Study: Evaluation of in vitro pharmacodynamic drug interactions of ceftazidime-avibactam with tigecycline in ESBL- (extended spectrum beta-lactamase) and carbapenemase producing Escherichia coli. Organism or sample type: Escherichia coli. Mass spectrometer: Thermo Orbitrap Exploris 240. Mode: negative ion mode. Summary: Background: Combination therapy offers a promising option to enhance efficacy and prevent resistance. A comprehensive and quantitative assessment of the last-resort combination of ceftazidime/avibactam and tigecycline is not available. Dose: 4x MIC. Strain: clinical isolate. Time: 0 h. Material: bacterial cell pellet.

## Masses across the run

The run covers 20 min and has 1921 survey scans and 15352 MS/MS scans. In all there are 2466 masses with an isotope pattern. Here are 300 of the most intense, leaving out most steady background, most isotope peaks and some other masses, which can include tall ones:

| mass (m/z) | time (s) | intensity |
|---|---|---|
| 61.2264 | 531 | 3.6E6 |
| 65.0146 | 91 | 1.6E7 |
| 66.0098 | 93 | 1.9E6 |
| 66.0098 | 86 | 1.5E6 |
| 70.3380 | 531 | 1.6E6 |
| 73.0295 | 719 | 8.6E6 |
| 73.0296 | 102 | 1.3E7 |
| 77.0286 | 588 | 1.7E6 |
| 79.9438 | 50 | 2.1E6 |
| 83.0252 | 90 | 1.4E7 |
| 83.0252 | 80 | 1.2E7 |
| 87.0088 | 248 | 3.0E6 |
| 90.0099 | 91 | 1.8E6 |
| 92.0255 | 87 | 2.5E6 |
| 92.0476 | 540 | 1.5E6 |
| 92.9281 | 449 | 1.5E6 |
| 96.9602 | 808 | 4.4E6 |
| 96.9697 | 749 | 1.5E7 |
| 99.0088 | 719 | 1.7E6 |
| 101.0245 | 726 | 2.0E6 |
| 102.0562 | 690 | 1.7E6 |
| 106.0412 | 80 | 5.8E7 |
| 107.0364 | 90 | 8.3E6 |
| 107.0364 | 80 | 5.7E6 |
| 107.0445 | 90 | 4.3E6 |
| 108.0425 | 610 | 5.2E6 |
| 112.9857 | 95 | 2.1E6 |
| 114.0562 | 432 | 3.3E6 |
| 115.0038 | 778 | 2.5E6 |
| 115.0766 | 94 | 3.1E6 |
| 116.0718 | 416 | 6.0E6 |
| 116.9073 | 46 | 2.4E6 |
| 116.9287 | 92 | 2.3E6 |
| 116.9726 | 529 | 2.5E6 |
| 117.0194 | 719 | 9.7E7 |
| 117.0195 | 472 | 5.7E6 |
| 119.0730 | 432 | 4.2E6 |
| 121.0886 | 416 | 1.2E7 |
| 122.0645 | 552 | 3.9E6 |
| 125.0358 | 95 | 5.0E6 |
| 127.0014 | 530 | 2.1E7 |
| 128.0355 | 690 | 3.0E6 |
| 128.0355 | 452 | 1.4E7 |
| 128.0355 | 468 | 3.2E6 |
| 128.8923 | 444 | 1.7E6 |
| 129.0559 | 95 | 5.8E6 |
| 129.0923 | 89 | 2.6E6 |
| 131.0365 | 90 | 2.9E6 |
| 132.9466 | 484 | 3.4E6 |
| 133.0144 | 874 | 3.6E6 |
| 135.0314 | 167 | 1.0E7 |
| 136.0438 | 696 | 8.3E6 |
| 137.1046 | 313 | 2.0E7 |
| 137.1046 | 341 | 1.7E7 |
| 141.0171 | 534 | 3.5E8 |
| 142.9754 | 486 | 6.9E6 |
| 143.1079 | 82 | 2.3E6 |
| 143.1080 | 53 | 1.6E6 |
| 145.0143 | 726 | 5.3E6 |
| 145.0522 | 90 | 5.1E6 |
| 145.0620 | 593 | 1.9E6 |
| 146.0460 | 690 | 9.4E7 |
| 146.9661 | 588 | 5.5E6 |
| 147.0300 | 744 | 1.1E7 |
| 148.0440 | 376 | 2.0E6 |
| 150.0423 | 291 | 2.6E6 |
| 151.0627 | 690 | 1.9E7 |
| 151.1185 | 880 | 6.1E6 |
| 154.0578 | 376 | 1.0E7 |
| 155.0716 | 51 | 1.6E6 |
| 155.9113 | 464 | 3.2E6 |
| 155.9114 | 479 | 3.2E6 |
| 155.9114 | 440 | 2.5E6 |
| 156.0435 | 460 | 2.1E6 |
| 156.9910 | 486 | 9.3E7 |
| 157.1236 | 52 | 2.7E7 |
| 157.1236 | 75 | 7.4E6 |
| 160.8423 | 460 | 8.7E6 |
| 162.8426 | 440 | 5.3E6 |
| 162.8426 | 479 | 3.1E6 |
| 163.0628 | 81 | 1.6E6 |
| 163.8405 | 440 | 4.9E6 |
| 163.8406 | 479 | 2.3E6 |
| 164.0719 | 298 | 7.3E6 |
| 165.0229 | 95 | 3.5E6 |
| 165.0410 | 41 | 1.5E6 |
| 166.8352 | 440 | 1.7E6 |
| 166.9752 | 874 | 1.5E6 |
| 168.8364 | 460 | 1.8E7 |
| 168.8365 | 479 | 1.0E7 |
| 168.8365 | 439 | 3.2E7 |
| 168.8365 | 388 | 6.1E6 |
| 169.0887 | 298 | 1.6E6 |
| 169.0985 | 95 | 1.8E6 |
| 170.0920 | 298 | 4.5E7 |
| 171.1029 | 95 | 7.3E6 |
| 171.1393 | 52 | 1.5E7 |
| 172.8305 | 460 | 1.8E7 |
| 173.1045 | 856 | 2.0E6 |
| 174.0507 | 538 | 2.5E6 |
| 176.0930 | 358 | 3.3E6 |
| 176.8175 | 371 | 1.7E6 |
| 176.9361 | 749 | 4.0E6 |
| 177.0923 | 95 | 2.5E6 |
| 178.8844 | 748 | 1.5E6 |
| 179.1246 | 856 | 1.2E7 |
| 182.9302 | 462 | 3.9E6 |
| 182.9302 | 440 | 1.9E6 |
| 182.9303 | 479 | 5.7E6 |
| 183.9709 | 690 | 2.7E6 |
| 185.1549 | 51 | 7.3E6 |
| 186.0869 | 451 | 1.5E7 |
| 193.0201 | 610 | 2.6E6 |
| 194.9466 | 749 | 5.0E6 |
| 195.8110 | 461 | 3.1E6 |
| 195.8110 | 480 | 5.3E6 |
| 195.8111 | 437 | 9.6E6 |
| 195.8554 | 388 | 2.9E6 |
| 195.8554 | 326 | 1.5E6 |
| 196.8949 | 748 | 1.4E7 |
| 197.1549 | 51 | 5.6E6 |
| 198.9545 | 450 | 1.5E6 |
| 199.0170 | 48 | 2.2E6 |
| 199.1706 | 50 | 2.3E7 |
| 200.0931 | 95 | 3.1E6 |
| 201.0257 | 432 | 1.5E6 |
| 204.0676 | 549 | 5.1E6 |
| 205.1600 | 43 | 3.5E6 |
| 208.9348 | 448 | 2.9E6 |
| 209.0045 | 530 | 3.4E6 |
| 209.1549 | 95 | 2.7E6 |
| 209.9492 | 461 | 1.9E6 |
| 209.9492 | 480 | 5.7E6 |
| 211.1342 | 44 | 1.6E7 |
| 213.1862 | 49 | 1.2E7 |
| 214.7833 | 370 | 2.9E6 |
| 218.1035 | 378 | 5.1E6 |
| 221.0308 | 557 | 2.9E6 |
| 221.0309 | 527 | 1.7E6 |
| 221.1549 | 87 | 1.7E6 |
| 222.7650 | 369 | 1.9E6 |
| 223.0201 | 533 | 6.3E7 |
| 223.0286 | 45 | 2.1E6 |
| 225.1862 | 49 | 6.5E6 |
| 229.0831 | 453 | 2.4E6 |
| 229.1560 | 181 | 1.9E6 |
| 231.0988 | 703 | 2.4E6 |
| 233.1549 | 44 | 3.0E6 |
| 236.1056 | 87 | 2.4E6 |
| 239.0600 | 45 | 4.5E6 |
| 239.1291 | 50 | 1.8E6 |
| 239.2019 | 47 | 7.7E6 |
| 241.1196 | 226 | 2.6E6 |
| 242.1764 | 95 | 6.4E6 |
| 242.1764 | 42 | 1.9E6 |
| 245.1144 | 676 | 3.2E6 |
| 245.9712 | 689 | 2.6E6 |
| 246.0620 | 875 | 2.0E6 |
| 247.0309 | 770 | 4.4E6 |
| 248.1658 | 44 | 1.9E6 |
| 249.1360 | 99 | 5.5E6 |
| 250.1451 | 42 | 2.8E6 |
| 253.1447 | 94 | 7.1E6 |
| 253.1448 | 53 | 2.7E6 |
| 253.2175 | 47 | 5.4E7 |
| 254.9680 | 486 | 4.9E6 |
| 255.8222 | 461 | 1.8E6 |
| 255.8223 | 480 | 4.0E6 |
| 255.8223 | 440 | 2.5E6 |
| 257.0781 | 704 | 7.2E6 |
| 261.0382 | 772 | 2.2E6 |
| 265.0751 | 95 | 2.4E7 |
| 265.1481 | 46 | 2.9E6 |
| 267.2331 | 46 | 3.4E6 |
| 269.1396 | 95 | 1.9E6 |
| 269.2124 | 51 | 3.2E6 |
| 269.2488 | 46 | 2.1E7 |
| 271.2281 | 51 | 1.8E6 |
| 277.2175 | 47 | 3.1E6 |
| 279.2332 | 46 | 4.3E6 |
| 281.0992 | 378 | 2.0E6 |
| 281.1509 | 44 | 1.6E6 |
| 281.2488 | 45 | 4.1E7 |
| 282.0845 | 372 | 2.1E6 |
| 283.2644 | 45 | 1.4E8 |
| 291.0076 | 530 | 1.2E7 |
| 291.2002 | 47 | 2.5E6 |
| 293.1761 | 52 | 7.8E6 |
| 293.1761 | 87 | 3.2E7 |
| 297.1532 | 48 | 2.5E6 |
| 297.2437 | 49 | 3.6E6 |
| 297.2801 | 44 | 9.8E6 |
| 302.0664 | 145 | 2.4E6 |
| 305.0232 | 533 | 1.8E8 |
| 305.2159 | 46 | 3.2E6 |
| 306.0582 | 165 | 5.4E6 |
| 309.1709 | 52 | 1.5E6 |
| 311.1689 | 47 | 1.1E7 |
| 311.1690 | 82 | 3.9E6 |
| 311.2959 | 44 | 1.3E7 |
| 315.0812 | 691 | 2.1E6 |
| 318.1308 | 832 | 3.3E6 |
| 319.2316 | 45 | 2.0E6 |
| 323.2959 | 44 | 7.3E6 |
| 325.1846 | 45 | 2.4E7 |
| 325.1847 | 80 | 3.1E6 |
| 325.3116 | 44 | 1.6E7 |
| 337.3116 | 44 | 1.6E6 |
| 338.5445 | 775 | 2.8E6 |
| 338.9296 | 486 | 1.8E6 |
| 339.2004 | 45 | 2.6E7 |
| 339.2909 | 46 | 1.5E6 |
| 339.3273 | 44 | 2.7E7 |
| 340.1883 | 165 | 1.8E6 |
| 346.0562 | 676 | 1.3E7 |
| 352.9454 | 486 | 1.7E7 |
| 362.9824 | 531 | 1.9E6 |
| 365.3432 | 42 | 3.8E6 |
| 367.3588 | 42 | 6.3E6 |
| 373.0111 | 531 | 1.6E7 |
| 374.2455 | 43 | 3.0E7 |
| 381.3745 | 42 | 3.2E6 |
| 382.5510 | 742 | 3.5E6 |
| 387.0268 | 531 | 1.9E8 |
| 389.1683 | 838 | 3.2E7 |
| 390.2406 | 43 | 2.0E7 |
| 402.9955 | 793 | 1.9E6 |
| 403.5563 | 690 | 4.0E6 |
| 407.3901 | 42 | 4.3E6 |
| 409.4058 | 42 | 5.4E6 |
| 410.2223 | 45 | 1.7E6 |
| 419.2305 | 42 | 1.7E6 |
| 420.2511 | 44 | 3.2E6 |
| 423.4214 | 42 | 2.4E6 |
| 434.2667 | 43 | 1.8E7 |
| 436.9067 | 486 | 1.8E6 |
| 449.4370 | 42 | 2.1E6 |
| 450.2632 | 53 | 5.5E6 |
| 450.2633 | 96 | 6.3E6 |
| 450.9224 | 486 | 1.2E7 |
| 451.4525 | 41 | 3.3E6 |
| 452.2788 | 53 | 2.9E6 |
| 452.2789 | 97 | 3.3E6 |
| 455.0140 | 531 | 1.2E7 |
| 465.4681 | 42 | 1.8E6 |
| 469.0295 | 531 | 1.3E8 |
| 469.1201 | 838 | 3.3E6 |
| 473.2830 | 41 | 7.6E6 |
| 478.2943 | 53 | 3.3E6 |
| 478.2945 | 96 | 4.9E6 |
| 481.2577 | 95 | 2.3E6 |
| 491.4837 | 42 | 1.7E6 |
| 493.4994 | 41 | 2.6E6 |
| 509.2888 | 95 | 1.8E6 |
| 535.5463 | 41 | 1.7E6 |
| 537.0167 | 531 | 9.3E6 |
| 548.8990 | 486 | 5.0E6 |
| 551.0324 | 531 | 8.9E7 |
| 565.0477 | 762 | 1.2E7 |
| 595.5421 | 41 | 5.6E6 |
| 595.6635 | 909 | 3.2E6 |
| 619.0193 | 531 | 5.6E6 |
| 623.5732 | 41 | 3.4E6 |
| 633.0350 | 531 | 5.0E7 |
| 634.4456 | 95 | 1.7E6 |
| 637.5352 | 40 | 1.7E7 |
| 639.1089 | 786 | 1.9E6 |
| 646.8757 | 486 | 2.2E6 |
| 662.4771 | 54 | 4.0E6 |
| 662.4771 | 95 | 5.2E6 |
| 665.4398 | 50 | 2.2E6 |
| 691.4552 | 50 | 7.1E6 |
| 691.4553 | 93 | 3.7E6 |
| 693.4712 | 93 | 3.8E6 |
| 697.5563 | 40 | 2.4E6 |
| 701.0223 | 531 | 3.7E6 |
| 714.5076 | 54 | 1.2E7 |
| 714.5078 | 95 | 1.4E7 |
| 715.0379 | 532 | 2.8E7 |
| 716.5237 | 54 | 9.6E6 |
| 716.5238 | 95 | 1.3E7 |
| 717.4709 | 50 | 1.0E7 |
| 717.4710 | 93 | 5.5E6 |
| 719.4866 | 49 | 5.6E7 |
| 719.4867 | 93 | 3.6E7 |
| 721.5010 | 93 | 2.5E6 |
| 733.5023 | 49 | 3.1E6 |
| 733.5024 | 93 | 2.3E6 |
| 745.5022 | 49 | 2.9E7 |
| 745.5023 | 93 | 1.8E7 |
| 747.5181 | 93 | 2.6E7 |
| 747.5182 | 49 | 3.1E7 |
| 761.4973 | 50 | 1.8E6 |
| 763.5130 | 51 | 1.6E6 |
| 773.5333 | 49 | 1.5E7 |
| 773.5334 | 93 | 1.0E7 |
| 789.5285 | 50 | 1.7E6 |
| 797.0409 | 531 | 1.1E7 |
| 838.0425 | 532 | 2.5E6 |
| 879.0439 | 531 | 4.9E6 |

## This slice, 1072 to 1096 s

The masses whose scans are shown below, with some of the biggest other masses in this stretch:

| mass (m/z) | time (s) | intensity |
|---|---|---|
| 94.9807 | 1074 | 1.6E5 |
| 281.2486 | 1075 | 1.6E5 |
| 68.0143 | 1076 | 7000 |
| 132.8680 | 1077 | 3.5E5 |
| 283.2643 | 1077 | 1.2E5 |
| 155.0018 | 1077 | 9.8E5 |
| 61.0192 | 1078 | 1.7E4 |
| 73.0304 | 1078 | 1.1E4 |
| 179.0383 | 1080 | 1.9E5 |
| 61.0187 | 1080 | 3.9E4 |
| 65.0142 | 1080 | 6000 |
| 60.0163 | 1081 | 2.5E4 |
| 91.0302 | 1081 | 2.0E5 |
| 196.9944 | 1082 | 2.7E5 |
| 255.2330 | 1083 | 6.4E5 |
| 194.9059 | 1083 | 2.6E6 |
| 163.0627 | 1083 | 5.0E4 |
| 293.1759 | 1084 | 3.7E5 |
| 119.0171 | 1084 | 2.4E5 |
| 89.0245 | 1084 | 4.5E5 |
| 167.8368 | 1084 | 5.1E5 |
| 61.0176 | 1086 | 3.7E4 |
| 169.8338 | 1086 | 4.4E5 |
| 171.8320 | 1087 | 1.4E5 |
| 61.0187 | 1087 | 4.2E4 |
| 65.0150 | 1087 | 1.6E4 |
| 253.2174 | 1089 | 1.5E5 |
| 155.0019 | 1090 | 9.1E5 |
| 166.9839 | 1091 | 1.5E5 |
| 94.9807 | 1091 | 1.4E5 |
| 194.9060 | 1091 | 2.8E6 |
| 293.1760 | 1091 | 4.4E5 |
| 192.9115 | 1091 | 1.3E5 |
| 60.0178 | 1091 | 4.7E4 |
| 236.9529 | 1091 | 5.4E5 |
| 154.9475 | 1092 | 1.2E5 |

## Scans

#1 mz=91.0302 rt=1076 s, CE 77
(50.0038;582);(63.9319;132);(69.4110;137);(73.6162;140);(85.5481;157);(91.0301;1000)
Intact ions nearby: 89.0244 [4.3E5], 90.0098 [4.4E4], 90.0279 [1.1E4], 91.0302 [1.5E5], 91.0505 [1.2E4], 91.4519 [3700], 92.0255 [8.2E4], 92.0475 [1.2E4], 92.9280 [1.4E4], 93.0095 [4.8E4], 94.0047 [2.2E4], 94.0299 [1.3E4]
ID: C5H3N2-; most likely C5H4N2 as [M-H]-. No structure assigned. A better scan would help confirm this. Confidence 0.72.
Assigned peaks: 50.0038 C3N-; 91.0301 C5H3N2- precursor
Possible structures for C5H4N2 [M-H]- (probability): Pyrrole-2-carbonitrile, N#Cc1ccc[nH]1: 0.33; 1H-pyrrole-3-carbonitrile, N#Cc1cc[nH]c1: 0.05; something else: 0.62

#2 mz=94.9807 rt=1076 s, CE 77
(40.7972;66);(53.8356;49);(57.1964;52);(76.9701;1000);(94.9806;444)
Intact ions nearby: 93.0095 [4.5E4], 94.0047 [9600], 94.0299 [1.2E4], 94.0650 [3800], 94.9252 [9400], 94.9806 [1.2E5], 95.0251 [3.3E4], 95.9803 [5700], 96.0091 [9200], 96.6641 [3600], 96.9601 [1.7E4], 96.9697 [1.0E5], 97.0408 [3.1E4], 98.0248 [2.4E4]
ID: The ion is CH3O3S-. A better scan would help confirm this. Confidence 0.98.
Assigned peaks: 76.9701 CHO2S-; 94.9806 CH3O3S- precursor
Possible structures for CH4O3S [M-H]- (probability): Methanesulfonic acid, CS(=O)(=O)O: 0.26; C=S(=O)(O)O: 0.06; hydroxymethanesulfinic acid, O=S(O)CO: 0.03; something else: 0.65

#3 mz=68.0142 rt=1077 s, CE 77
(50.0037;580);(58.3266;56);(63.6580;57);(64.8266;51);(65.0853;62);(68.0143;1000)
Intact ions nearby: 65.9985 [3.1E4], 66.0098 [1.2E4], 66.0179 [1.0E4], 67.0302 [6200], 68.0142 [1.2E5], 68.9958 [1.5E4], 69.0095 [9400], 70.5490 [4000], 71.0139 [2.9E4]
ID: C3H2NO-; most likely C3H3NO as [M-H]-. No structure assigned. Confidence 0.92.
Assigned peaks: 50.0037 C3N-; 68.0143 C3H2NO- precursor

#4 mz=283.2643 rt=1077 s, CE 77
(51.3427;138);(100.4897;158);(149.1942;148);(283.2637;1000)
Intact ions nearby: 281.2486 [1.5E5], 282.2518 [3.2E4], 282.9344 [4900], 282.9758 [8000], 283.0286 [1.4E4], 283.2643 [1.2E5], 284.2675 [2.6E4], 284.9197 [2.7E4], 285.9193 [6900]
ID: The ion is C18H35O2-. A better scan would help confirm this.

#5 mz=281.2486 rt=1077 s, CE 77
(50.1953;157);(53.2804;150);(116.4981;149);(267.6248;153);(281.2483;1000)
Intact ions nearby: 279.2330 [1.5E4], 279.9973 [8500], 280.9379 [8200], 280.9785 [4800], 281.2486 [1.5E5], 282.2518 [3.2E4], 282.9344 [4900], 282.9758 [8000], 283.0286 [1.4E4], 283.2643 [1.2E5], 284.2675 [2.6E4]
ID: The ion is C18H33O2-. A better scan would help confirm this.

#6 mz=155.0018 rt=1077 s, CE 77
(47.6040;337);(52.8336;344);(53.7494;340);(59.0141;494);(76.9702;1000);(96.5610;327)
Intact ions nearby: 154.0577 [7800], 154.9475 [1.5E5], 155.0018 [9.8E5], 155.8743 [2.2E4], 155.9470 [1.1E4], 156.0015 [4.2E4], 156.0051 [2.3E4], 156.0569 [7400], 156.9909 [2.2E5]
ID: Ion formula probably C3H7O5S-. Confidence 0.72.
Assigned peaks: 59.0141 C2H3O2-; 76.9702 CHO2S-
Possible structures (probability): LLQ, O=S(=O)(O)CC(O)CO as [M-H]-: 0.06; methyl hydroxymethanesulfinate, COS(=O)CO as [M+HCOO]-: 0.04; 1,2,3-trihydroxypropane-1-sulfinic acid, O=S(O)C(O)C(O)CO as [M-H]-: 0.04; something else: 0.86

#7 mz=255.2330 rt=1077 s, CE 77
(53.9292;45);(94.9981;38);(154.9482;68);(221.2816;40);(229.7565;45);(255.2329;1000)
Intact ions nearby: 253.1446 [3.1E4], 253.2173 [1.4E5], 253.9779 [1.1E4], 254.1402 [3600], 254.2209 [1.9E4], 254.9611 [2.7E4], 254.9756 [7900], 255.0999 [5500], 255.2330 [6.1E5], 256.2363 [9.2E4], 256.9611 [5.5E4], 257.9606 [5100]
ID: Ion formula probably C16H31O2-.

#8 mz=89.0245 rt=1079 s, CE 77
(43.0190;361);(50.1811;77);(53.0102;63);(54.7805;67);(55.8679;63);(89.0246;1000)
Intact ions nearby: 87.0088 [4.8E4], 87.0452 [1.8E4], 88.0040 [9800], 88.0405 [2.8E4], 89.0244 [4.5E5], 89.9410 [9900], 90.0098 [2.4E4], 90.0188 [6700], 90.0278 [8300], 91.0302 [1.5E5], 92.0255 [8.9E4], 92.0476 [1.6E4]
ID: The ion is C3H5O3-. A better scan would help confirm this. Confidence 0.98.
Assigned peaks: 43.0190 C2H3O-; 89.0246 C3H5O3- precursor

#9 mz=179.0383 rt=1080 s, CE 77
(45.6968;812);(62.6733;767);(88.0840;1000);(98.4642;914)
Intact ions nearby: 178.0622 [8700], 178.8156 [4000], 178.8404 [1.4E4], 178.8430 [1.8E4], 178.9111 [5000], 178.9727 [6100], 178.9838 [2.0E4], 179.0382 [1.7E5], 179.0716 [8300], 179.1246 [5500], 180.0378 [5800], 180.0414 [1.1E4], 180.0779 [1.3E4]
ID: Ion formula probably C6H11O4S-. A better scan would help confirm this. Some main peaks are unassigned, so the spectrum may be mixed.

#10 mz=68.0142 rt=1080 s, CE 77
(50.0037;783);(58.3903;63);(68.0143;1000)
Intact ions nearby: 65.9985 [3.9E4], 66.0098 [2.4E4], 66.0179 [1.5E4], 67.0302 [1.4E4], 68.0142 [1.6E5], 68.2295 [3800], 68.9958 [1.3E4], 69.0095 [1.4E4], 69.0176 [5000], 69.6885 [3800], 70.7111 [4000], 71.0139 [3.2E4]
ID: C3H2NO-; most likely C3H3NO as [M-H]-. No structure assigned. A better scan would help confirm this. Confidence 0.83.
Assigned peaks: 50.0037 C3N-; 68.0143 C3H2NO- precursor

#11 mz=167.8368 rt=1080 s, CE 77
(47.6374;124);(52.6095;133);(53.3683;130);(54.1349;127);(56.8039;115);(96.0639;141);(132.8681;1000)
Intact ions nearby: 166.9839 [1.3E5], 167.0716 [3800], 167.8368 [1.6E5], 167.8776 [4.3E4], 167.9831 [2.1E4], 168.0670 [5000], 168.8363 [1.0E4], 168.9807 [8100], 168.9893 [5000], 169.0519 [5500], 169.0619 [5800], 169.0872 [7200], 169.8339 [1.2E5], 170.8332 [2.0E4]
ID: Likely inorganic or metal-containing ion. A better scan would help confirm this. Confidence 0.78.

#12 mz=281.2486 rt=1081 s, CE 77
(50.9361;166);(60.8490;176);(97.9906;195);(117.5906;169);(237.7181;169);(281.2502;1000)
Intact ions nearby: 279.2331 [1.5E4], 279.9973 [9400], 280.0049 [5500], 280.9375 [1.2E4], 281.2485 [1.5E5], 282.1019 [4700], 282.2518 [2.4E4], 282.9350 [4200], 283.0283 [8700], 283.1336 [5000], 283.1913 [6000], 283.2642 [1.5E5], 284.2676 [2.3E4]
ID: The ion is C18H33O2-. A better scan would help confirm this.

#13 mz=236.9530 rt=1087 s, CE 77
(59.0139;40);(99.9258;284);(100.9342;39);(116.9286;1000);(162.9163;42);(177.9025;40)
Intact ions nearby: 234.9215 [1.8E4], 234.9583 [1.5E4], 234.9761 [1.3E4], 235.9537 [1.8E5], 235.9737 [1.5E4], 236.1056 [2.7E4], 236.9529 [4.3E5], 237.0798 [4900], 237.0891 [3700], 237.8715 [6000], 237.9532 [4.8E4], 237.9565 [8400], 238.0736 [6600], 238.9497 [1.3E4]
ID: Likely inorganic or metal-containing ion. A better scan would help confirm this. Confidence 0.78.

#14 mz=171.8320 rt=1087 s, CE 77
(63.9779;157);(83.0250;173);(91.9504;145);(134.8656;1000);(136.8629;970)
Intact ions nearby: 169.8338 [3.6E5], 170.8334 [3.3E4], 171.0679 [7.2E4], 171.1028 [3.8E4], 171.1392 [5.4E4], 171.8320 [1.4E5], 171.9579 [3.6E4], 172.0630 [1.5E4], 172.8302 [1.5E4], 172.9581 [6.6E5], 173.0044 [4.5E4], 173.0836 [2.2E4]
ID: Likely inorganic or metal-containing ion. A better scan would help confirm this. Confidence 0.78.

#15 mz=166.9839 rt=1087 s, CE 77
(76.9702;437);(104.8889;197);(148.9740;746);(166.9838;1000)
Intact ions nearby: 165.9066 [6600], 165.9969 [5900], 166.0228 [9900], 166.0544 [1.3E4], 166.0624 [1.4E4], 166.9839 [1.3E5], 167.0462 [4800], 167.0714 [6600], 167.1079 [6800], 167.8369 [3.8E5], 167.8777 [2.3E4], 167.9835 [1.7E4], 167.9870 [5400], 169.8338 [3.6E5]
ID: Ion formula probably C4H7O3S2-. A better scan would help confirm this. Confidence 0.77.
Assigned peaks: 76.9702 CHO2S-; 148.9740 C4H5O2S2-; 166.9838 C4H7O3S2- precursor

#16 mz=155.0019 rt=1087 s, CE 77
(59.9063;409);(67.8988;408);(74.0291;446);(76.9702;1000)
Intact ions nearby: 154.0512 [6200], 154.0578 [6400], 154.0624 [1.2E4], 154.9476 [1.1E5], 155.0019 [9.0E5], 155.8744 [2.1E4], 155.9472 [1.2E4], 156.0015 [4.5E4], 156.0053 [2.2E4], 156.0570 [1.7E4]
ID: Ion formula probably C3H7O5S-. A better scan would help confirm this.

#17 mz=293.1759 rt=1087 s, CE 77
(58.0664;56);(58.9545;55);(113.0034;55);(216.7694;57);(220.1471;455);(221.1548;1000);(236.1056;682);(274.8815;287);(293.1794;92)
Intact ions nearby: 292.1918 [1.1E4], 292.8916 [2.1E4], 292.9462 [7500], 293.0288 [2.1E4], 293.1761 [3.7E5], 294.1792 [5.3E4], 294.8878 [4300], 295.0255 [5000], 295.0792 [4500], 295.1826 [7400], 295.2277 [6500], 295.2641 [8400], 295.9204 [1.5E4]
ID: Ranked ion formulas (unconfirmed): C17H25O4-, score 0.85. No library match.

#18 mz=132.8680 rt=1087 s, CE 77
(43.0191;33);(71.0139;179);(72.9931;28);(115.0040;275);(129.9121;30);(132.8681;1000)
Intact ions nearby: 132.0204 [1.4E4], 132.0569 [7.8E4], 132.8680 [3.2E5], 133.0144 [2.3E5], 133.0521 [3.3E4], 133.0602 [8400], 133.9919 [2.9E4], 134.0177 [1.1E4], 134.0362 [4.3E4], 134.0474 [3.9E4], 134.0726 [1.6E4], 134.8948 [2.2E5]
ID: Formula: undetermined. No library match.

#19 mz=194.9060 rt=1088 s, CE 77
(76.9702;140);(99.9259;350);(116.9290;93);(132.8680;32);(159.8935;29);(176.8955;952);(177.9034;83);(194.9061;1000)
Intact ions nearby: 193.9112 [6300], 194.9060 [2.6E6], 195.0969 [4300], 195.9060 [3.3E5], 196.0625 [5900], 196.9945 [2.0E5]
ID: Likely inorganic or metal-containing ion. Confidence 0.80.

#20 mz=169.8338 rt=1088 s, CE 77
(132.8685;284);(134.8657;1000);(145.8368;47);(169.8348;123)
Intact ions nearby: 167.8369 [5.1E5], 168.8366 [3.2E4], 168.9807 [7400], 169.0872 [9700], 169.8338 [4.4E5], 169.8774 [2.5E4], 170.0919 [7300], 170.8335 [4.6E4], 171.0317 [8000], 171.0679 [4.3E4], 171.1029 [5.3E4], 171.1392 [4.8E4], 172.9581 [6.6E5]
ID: Likely inorganic or metal-containing ion. A better scan would help confirm this. Confidence 0.78.

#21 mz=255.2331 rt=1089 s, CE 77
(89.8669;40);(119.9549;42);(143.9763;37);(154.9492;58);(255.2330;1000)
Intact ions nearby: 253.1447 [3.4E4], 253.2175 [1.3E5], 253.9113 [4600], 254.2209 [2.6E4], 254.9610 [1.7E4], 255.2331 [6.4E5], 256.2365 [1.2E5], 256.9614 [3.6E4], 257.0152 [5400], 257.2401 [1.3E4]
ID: Ion formula probably C16H31O2-.

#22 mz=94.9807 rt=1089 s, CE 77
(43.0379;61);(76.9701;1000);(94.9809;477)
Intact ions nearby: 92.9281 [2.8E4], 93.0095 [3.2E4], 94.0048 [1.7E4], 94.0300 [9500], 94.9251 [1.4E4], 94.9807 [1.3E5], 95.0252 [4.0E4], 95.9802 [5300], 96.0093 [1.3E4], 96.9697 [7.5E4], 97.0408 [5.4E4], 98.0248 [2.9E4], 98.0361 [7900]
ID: The ion is CH3O3S-. A better scan would help confirm this. Confidence 0.98.
Assigned peaks: 76.9701 CHO2S-; 94.9809 CH3O3S- precursor
Possible structures for CH4O3S [M-H]- (probability): Methanesulfonic acid, CS(=O)(=O)O: 0.26; C=S(=O)(O)O: 0.05; hydroxymethanesulfinic acid, O=S(O)CO: 0.03; something else: 0.66

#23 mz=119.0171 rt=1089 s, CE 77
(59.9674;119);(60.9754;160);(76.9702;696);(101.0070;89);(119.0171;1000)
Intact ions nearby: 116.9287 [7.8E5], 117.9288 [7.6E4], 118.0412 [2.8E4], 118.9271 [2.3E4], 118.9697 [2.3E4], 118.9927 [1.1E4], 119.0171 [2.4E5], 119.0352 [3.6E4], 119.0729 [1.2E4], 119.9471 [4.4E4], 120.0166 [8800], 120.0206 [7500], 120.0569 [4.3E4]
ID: Ion formula probably C4H7O2S-. Confidence 0.51.
Assigned peaks: 60.9754 CHOS-; 76.9702 CHO2S-; 101.0070 C4H5OS-; 119.0171 C4H7O2S- precursor

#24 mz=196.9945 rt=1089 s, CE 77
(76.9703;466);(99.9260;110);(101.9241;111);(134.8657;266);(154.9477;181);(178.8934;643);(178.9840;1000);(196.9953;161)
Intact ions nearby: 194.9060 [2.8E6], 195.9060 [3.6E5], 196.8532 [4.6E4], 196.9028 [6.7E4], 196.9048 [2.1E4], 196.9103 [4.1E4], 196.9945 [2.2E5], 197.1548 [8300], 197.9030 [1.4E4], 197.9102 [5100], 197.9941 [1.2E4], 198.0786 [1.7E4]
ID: Likely inorganic or metal-containing ion. Confidence 0.80.

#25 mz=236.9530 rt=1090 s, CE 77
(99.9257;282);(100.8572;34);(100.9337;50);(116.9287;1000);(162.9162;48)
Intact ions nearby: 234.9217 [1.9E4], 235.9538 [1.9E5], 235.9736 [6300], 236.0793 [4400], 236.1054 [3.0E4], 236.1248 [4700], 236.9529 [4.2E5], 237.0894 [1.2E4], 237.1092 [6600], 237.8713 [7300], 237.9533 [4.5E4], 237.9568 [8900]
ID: Likely inorganic or metal-containing ion. A better scan would help confirm this. Confidence 0.78.

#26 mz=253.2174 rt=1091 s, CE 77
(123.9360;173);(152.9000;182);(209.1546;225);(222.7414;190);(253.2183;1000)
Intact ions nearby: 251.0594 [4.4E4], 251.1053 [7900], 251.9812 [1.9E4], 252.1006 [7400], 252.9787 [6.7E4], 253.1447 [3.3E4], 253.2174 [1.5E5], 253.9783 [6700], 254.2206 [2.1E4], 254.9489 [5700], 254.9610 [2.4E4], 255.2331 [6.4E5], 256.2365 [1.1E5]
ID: C16H29O2-; most likely C16H30O2 as [M-H]-. No structure assigned.

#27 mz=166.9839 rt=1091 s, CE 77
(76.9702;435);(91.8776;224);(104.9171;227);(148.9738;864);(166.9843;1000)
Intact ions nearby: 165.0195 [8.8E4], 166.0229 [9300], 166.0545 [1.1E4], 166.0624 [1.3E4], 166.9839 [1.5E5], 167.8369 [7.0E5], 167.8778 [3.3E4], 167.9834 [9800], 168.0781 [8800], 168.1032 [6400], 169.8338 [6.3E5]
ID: Likely inorganic or metal-containing ion. Confidence 0.65.

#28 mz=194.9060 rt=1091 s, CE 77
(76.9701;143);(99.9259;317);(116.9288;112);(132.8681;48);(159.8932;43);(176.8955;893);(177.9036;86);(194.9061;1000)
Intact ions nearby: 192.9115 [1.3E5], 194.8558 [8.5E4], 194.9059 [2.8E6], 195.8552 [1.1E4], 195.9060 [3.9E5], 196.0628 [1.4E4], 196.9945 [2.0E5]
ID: Likely inorganic or metal-containing ion. Confidence 0.80.

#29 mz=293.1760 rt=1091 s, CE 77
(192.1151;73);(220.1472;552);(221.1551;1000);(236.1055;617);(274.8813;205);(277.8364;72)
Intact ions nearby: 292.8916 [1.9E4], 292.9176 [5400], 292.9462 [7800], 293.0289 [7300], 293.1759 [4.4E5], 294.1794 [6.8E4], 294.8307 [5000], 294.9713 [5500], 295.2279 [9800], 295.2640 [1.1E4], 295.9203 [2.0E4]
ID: Ranked ion formulas (unconfirmed): C17H25O4-, score 0.90. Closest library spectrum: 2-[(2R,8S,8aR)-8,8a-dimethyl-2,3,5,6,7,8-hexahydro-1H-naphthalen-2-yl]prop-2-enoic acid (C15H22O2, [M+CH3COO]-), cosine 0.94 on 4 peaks; too weak to name it.

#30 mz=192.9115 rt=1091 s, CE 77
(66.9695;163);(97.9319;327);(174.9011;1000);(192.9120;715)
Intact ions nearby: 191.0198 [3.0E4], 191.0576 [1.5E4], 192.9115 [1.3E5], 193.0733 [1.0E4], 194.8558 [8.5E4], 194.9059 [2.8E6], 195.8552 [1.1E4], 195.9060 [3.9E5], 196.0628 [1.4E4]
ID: Likely inorganic or metal-containing ion. Confidence 0.80.

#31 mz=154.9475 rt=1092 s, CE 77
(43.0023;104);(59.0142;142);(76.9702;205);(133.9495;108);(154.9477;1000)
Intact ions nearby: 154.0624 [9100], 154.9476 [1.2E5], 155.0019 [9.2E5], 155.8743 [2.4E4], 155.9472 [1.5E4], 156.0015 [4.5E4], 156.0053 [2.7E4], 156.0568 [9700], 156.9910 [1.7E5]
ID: Ion formula probably C2H3O4S2-. A better scan would help confirm this. Confidence 0.82. The spectrum may be mixed.
Assigned peaks: 59.0142 C2H3O2-; 76.9702 CHO2S-; 154.9477 C2H3O4S2- precursor

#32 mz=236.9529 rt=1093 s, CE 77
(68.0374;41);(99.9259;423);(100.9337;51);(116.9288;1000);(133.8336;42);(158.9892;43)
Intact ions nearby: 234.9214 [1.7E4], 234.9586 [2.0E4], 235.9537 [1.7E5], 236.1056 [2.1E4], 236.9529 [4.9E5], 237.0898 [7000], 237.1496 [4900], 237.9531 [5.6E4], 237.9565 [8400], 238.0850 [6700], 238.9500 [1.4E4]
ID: Likely inorganic or metal-containing ion. A better scan would help confirm this. Confidence 0.78.

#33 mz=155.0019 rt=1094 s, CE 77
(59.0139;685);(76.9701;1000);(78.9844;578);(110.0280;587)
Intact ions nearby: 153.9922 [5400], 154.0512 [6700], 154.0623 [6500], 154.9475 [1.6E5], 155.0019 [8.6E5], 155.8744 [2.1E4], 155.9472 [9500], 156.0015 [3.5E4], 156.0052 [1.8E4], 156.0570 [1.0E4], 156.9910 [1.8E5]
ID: Ion formula probably C3H7O5S-. Confidence 0.89.
Assigned peaks: 59.0139 C2H3O2-; 76.9701 CHO2S-
Possible structures for C3H8O5S [M-H]- (probability): methyl 2,2-dihydroxyethanesulfonate, COS(=O)(=O)CC(O)O: 0.10; something else: 0.90

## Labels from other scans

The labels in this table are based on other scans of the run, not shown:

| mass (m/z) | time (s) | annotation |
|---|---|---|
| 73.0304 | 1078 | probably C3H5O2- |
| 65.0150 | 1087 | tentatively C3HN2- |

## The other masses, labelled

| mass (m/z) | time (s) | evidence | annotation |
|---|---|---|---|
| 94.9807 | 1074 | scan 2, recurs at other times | probably CH3O3S- (perhaps background, or a peak's tail) |
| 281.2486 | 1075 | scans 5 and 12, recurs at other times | probably C18H33O2- (perhaps background, or a peak's tail) |
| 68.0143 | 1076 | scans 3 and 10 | probably C3H3NO [M-H]- |
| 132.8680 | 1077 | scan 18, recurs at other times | unknown (perhaps background, or a peak's tail) |
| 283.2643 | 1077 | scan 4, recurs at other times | probably C18H35O2- (perhaps background, or a peak's tail) |
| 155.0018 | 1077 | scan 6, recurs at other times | tentatively C3H7O5S- (perhaps background, or a peak's tail) |
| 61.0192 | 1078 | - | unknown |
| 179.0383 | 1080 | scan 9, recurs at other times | tentatively C6H11O4S- (the spectrum may be mixed) (perhaps background, or a peak's tail) |
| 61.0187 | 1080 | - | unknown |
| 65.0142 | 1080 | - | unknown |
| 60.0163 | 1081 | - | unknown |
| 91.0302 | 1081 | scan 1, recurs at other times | probably C5H4N2 [M-H]- (perhaps background, or a peak's tail) |
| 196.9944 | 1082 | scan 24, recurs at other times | probably an inorganic or metal-containing ion (perhaps background, or a peak's tail) |
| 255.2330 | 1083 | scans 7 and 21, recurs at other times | tentatively C16H31O2- (perhaps background, or a peak's tail) |
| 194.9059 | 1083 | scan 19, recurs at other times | probably an inorganic or metal-containing ion (perhaps background, or a peak's tail) |
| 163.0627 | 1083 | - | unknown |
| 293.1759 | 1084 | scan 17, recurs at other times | unknown (perhaps background, or a peak's tail) |
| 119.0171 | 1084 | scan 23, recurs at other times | tentatively C4H7O2S- (perhaps background, or a peak's tail) |
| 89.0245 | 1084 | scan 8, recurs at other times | probably C3H5O3- (perhaps background, or a peak's tail) |
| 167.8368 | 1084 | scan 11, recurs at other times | probably an inorganic or metal-containing ion (perhaps background, or a peak's tail) |
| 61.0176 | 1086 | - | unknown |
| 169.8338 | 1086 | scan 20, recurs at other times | probably an inorganic or metal-containing ion (perhaps background, or a peak's tail) |
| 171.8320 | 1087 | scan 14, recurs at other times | probably an inorganic or metal-containing ion (perhaps background, or a peak's tail) |
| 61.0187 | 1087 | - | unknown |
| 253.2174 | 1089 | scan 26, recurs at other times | probably C16H30O2 [M-H]- (perhaps background, or a peak's tail) |
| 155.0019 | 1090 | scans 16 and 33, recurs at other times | tentatively C3H7O5S- (perhaps background, or a peak's tail) |
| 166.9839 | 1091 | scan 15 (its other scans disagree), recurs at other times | tentatively C4H7O3S2- (perhaps background, or a peak's tail) |
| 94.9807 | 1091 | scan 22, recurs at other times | probably CH3O3S- (perhaps background, or a peak's tail) |
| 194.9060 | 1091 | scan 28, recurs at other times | probably an inorganic or metal-containing ion (perhaps background, or a peak's tail) |
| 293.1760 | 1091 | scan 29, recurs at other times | unknown (perhaps background, or a peak's tail) |
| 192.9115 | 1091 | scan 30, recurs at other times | probably an inorganic or metal-containing ion (perhaps background, or a peak's tail) |
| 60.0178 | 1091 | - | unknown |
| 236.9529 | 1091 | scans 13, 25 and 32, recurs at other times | probably an inorganic or metal-containing ion (perhaps background, or a peak's tail) |
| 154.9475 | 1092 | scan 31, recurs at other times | tentatively C2H3O4S2- (the spectrum may be mixed) (perhaps background, or a peak's tail) |